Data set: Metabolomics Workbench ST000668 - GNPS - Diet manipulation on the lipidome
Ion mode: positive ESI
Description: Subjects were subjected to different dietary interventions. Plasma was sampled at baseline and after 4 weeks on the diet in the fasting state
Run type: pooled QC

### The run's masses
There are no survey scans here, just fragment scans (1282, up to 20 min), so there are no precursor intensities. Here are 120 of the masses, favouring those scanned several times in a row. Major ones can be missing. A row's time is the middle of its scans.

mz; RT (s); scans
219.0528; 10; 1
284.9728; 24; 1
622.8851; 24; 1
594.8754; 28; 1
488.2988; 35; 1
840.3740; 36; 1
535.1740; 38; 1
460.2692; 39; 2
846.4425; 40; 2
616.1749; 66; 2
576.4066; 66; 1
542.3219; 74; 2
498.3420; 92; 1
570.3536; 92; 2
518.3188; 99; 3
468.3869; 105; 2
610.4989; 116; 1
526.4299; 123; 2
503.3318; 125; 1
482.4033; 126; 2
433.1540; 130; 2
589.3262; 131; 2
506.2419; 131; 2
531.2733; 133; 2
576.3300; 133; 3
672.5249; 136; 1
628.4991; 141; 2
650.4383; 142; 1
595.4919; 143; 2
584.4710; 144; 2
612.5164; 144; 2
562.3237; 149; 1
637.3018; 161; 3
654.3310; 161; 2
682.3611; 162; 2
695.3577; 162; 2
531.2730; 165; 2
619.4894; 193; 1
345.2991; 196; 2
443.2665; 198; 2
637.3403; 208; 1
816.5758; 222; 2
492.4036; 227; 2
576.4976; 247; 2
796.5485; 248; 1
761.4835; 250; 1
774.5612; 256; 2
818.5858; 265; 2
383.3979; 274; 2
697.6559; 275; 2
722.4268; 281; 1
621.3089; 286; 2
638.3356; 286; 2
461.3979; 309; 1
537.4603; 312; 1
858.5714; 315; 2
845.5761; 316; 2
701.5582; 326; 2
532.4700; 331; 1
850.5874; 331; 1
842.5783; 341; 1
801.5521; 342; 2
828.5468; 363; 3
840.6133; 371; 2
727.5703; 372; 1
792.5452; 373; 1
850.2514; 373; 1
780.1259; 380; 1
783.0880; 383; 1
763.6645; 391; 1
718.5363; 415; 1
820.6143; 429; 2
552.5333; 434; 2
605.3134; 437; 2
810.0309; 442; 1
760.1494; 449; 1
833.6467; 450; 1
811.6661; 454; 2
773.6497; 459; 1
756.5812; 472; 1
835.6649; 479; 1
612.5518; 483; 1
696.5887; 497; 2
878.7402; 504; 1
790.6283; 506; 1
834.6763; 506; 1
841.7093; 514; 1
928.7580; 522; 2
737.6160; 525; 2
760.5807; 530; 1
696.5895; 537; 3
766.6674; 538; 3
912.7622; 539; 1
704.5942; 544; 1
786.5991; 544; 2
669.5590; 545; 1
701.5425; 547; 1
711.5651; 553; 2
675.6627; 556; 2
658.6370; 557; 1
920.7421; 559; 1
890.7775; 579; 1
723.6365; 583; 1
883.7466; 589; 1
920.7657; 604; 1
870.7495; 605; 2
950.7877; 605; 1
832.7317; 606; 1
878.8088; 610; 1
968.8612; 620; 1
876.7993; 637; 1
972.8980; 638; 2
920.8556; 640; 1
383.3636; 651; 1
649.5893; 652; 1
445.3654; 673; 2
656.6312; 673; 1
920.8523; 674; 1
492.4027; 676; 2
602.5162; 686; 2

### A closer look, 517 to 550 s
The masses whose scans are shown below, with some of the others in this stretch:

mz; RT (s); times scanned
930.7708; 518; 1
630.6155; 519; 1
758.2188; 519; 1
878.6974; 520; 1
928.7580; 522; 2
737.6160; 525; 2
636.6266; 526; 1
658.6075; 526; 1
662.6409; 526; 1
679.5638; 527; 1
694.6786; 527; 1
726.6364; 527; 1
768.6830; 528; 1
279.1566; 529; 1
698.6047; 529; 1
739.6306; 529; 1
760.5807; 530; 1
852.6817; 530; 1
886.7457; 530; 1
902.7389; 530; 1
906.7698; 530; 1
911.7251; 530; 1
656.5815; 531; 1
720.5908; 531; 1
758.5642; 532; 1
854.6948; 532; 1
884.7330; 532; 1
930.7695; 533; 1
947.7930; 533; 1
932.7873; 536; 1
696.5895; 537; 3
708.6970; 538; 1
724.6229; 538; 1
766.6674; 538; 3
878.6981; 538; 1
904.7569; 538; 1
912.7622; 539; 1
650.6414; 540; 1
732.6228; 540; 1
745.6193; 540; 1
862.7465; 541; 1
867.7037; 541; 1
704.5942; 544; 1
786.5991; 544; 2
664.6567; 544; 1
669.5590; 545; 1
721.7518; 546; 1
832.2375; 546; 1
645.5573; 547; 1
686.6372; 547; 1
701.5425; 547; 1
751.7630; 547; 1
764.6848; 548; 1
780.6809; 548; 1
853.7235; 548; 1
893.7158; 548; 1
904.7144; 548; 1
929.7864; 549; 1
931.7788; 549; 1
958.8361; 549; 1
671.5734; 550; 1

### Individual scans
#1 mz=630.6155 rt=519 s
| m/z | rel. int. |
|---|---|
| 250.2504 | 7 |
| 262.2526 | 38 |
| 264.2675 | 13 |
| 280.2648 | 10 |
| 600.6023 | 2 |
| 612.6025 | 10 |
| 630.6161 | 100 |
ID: Composition C42H80NO2+; not identified further.
Peaks: 250.2504 C17H32N+; 262.2526 C18H32N+; 264.2675 C18H34N+; 280.2648 C18H34NO+; 600.6023 C41H78NO+; 612.6025 C42H78NO+; 630.6161 C42H80NO2+ (precursor)

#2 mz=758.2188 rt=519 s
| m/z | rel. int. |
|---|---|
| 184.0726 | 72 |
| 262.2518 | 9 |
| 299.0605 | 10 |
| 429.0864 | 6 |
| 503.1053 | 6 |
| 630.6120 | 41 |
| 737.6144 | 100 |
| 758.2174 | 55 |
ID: Likely siloxane background ion. A better scan would help confirm this.

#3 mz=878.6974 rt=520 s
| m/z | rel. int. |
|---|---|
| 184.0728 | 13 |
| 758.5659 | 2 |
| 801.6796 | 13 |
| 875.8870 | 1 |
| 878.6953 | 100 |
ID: Ion formula probably C52H97NO7P+.

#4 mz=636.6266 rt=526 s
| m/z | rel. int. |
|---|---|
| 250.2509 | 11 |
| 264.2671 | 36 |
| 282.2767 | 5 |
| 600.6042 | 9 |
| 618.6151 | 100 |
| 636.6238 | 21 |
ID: Lipid: Cer 41:1;O2 (C41H81NO3, [M+H]+).
Peaks: 250.2509 C17H32N+; 264.2671 C18H34N+; 282.2767 C18H36NO+; 600.6042 C41H78NO+; 618.6151 C41H80NO2+; 636.6238 C41H82NO3+ (precursor)

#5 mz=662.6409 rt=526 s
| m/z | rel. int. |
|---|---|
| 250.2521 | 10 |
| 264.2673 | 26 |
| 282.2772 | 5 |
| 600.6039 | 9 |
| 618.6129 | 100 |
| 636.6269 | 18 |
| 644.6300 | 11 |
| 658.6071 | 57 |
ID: Ion formula probably C43H84NO3+.
Peaks: 250.2521 C17H32N+; 264.2673 C18H34N+; 282.2772 C18H36NO+; 600.6039 C41H78NO+; 618.6129 C41H80NO2+; 636.6269 C41H82NO3+; 644.6300 C43H82NO2+

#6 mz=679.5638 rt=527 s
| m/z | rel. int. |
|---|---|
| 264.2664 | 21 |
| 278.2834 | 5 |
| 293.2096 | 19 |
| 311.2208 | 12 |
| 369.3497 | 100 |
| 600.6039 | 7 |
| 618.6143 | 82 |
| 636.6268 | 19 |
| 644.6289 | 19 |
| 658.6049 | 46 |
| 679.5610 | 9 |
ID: Composition C45H75O4+; not identified further. A better scan would help confirm this. Much of the strong signal is not assigned to this ion.

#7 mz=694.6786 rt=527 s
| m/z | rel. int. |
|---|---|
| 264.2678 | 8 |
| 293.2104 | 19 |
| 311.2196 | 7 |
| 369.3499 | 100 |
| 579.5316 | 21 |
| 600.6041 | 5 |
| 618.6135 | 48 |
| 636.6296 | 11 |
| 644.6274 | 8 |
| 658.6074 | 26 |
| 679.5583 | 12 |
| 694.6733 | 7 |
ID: Likely inorganic or metal-containing ion. A better scan would help confirm this.

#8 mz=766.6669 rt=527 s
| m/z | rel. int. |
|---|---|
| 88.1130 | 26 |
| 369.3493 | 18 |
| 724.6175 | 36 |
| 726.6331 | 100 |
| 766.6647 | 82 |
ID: Losses from the precursor: C3H6 to 724.6175. By mass alone: 88.1130 C5H14N+.

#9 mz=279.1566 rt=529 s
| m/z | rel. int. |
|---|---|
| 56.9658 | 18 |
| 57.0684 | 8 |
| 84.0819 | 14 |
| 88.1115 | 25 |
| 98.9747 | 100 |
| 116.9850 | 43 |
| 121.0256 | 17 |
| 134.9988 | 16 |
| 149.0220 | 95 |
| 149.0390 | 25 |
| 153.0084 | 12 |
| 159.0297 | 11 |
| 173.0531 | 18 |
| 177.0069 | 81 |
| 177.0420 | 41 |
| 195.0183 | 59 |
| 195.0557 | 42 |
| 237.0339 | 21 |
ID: By mass alone: 88.1115 C5H14N+, 84.0819 C5H10N+, 57.0684 C4H9+.

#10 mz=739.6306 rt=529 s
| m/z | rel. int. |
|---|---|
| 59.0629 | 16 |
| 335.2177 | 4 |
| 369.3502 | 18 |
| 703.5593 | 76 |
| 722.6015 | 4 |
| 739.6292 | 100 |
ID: Ion formula probably C47H83N2O4+. This ion alone may not settle the call.

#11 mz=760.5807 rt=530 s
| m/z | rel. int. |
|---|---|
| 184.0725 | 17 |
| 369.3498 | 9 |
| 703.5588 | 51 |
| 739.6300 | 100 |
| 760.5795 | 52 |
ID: Ion formula probably C42H83NO8P+.

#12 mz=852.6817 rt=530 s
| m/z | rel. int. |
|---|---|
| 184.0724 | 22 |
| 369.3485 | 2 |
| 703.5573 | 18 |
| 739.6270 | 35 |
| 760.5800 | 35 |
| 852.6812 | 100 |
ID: Ion formula probably C50H95NO7P+.

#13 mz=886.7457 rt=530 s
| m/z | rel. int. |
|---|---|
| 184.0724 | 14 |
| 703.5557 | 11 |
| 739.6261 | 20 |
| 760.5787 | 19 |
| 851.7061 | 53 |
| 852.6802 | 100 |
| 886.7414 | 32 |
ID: Composition C55H100NO7+; not identified further. A better scan would help confirm this.

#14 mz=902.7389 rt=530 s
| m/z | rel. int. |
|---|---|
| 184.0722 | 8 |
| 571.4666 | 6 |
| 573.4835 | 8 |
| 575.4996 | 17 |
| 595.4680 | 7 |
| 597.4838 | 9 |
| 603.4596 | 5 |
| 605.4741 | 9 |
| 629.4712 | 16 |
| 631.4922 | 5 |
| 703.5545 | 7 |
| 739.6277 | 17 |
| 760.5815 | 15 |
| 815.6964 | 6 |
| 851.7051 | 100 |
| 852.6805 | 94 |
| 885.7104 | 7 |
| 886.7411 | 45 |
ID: Ion formula probably C55H100NO8+. A better scan would help confirm this.
Peaks: 571.4666 C37H63O4+; 573.4835 C37H65O4+; 575.4996 C37H67O4+; 597.4838 C39H65O4+; 603.4596 C37H63O6+; 605.4741 C37H65O6+; 629.4712 C39H65O6+; 631.4922 C39H67O6+; 703.5545 C43H75O7+; 739.6277 C48H83O5+; 885.7104 C55H97O8+

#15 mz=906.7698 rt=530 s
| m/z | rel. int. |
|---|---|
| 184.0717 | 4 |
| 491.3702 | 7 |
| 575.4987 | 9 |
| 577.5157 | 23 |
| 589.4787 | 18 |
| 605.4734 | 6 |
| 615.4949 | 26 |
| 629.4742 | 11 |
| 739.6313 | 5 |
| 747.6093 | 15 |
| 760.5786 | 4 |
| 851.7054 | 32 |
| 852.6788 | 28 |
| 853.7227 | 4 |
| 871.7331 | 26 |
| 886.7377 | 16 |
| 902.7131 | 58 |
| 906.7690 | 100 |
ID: Composition C55H104NO8+; not identified further. A better scan would help confirm this.

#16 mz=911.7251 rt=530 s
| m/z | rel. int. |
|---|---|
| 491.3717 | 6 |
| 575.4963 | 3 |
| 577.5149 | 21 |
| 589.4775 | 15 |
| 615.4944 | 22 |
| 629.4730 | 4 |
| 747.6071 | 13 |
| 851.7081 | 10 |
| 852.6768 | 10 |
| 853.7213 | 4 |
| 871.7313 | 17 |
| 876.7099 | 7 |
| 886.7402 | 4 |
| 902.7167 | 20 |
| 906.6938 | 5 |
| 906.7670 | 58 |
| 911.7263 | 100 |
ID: Composition C55H100NaO8+; not identified further. This ion alone may not settle the call.
Peaks: 575.4963 C35H68NaO4+; 851.7081 C53H96NaO6+; 911.7263 C55H100NaO8+ (precursor)

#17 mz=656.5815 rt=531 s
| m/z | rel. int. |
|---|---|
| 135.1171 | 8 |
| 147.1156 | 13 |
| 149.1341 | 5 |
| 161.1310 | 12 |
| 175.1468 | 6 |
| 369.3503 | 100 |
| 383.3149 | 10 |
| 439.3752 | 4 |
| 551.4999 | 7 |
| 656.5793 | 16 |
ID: Ion formula probably C39H78NO6+. A better scan would help confirm this. Much of the strong signal is not assigned to this ion.

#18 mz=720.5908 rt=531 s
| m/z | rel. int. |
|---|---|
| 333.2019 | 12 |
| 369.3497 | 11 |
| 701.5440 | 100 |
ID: Ion formula probably C45H79NNaO4+. This ion alone may not settle the call. Much of the strong signal is not assigned to this ion.

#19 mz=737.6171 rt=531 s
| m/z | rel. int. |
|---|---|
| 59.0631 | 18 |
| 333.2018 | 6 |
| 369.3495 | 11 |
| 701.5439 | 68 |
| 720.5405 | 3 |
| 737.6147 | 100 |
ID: Ion formula probably C47H81N2O4+. This ion alone may not settle the call.

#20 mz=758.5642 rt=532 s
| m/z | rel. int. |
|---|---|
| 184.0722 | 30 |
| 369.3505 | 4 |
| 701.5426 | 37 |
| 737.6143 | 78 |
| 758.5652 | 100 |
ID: Ion formula probably C42H81NO8P+.

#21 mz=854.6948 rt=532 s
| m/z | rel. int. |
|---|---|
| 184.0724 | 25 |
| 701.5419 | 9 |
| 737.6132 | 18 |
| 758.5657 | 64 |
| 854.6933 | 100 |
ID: Ion formula probably C50H97NO7P+. A better scan would help confirm this.

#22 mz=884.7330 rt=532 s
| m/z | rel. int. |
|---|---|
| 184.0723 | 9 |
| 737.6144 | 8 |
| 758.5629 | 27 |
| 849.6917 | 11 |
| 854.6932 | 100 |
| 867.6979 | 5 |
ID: Ion C55H98NO7+, likely [M+NH4]+ of C55H94O7; structure open. A better scan would help confirm this.
Peaks: 849.6917 C55H93O6+

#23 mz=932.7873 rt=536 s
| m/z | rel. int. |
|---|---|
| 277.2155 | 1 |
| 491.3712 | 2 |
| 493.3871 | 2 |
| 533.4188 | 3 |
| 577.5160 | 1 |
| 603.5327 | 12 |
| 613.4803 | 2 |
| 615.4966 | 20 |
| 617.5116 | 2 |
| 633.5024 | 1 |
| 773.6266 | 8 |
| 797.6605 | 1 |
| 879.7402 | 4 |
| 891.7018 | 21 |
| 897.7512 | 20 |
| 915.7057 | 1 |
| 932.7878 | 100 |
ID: Composition C57H106NO8+; not identified further. Likely class: Glycerolipids.
Peaks: 277.2155 C18H29O2+; 491.3712 C30H51O5+; 493.3871 C30H53O5+; 533.4188 C33H57O5+; 577.5160 C37H69O4+; 603.5327 C39H71O4+; 615.4966 C39H67O5+; 617.5116 C39H69O5+; 633.5024 C39H69O6+; 773.6266 C48H85O7+; 879.7402 C57H99O6+; 897.7512 C57H101O7+; 932.7878 C57H106NO8+ (precursor)

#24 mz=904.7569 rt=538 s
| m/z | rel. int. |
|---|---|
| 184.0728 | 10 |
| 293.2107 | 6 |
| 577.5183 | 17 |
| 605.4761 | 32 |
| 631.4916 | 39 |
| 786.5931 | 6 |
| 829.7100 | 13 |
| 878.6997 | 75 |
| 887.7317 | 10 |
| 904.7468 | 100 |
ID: Ion formula probably C55H102NO8+.
Peaks: 293.2107 C18H29O3+; 577.5183 C37H69O4+; 605.4761 C37H65O6+; 631.4916 C39H67O6+; 887.7317 C55H99O8+

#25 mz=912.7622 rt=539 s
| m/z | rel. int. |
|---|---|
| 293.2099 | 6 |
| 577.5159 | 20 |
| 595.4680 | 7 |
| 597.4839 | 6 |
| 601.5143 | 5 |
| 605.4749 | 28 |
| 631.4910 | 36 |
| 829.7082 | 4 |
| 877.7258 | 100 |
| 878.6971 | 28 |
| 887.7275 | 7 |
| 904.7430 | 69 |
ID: Ion formula probably C57H102NO7+. A better scan would help confirm this.
Peaks: 293.2099 C18H29O3+; 577.5159 C37H69O4+; 595.4680 C39H63O4+; 597.4839 C39H65O4+; 601.5143 C39H69O4+; 605.4749 C37H65O6+; 631.4910 C39H67O6+; 829.7082 C56H93O4+; 877.7258 C57H97O6+

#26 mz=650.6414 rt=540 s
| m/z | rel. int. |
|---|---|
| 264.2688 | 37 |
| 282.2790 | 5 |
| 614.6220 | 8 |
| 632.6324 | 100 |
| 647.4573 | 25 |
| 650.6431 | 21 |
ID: Fragments are those of a ceramide. Mass fits Cer 18:1;O2/24:0, C42H83NO3, as [M+H]+. Double-bond positions are not determined.
Peaks: 264.2688 C18H34N+; 282.2790 C18H36NO+; 614.6220 C42H80NO+; 632.6324 C42H82NO2+; 650.6431 C42H84NO3+ (precursor)

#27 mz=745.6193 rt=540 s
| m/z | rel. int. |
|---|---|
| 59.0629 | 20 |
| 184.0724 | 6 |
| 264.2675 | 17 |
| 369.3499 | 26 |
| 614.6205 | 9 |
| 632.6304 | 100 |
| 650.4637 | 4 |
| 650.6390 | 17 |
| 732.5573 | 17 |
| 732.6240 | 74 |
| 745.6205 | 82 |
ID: Ion formula probably C42H86N2O6P+. A better scan would help confirm this.

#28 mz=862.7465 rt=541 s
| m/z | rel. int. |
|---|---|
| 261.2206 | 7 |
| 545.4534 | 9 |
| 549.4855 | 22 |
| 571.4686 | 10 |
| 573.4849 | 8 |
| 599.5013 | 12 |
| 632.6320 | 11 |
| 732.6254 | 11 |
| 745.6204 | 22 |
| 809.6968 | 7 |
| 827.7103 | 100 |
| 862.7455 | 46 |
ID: Composition C53H100NO7+; not identified further.
Peaks: 261.2206 C18H29O+; 545.4534 C35H61O4+; 549.4855 C35H65O4+; 573.4849 C37H65O4+; 632.6320 C42H82NO2+; 809.6968 C53H93O5+; 827.7103 C53H95O6+; 862.7455 C53H100NO7+ (precursor)

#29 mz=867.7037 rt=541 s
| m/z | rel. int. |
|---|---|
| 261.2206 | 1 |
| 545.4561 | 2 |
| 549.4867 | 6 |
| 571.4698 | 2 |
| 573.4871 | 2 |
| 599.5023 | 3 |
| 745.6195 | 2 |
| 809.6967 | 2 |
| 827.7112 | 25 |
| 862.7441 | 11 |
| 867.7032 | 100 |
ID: Ion C53H96NaO7+, likely [M+Na]+ of C53H96O7; structure open. This ion alone may not settle the call.

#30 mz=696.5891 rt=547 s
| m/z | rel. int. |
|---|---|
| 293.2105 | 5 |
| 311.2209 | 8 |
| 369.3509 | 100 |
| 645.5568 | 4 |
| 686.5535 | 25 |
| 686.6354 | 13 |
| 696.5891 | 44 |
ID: Ion C45H78NO4+, likely [M+NH4]+ of C45H74O4; structure open.
Peaks: 293.2105 C18H29O3+; 311.2209 C18H31O4+; 369.3509 C27H45+; 696.5891 C45H78NO4+ (precursor)

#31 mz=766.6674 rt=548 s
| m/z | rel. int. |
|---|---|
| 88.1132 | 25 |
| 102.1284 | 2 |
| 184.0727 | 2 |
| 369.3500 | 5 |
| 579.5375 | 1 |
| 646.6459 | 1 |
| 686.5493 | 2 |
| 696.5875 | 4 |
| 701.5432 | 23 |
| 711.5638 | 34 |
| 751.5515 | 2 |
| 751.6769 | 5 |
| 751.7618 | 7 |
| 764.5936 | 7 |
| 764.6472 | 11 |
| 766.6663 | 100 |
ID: By mass alone: 102.1284 C6H16N+, 88.1132 C5H14N+.

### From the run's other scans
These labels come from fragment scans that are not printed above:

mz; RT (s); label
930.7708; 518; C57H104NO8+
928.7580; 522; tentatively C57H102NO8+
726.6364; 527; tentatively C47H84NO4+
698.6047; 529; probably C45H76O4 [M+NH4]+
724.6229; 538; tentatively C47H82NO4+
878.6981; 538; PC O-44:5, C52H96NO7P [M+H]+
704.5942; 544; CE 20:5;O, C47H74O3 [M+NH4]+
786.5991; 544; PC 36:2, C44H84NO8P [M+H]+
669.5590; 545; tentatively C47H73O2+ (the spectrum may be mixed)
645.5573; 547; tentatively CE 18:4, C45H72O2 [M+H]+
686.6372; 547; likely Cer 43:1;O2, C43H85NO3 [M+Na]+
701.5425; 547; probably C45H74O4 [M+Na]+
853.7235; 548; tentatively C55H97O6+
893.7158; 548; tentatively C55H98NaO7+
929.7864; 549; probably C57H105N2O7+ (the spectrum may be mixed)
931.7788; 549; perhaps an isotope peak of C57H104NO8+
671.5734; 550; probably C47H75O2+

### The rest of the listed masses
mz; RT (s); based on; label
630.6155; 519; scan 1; C42H80NO2+
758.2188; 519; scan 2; probably a siloxane background ion
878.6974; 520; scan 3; tentatively C52H97NO7P+
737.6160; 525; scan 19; tentatively C47H81N2O4+
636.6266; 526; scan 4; Cer 41:1;O2, C41H81NO3 [M+H]+
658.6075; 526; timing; probably [M+Na]+ of the molecule that gives 636.6266 (Cer 41:1;O2)
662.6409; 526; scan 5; tentatively C43H84NO3+
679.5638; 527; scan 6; probably C45H75O4+ (the spectrum may be mixed)
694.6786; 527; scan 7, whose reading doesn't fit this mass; unassigned
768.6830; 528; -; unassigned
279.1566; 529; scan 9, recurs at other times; unassigned (perhaps background, or a peak's tail)
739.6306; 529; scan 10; tentatively C47H83N2O4+
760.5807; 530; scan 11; tentatively C42H83NO8P+
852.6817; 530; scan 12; tentatively C50H95NO7P+
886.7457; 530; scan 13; probably C55H100NO7+
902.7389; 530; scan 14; tentatively C55H100NO8+
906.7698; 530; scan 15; probably C55H104NO8+
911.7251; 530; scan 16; probably C55H100NaO8+
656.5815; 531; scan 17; tentatively C39H78NO6+ (the spectrum may be mixed)
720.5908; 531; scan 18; tentatively C45H79NNaO4+ (the spectrum may be mixed)
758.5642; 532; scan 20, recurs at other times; tentatively C42H81NO8P+ (perhaps background, or a peak's tail)
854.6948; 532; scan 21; tentatively C50H97NO7P+
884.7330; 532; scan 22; probably C55H94O7 [M+NH4]+
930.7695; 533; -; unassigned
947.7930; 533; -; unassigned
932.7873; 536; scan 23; C57H106NO8+
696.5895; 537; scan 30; probably C45H74O4 [M+NH4]+
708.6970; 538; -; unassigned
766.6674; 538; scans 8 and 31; unassigned
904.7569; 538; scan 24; tentatively C55H102NO8+
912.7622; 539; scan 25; tentatively C57H102NO7+
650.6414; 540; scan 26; Cer 18:1;O2/24:0, C42H83NO3 [M+H]+
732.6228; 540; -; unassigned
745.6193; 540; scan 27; tentatively C42H86N2O6P+
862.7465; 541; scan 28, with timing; probably [M+NH4]+ of the molecule that gives 867.7037 (C53H96O7)
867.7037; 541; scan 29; probably C53H96O7 [M+Na]+
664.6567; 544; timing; probably [M+H]+ of the molecule that gives 686.6372 (likely Cer 43:1;O2)
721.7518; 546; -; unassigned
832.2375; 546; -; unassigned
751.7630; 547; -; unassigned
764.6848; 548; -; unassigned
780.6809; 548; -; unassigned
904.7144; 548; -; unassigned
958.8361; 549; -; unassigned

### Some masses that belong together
- At 526 s, 2 masses probably come from one molecule, Cer 41:1;O2 (C41H81NO3): 636.6266 [M+H]+ and 658.6075 [M+Na]+.
- At 541 s, 2 masses probably come from one molecule, C53H96O7: 867.7037 [M+Na]+ and 862.7465 [M+NH4]+.
- At 547 s, 2 masses probably come from one molecule, likely Cer 43:1;O2 (C43H85NO3): 686.6372 [M+Na]+ and 664.6567 [M+H]+.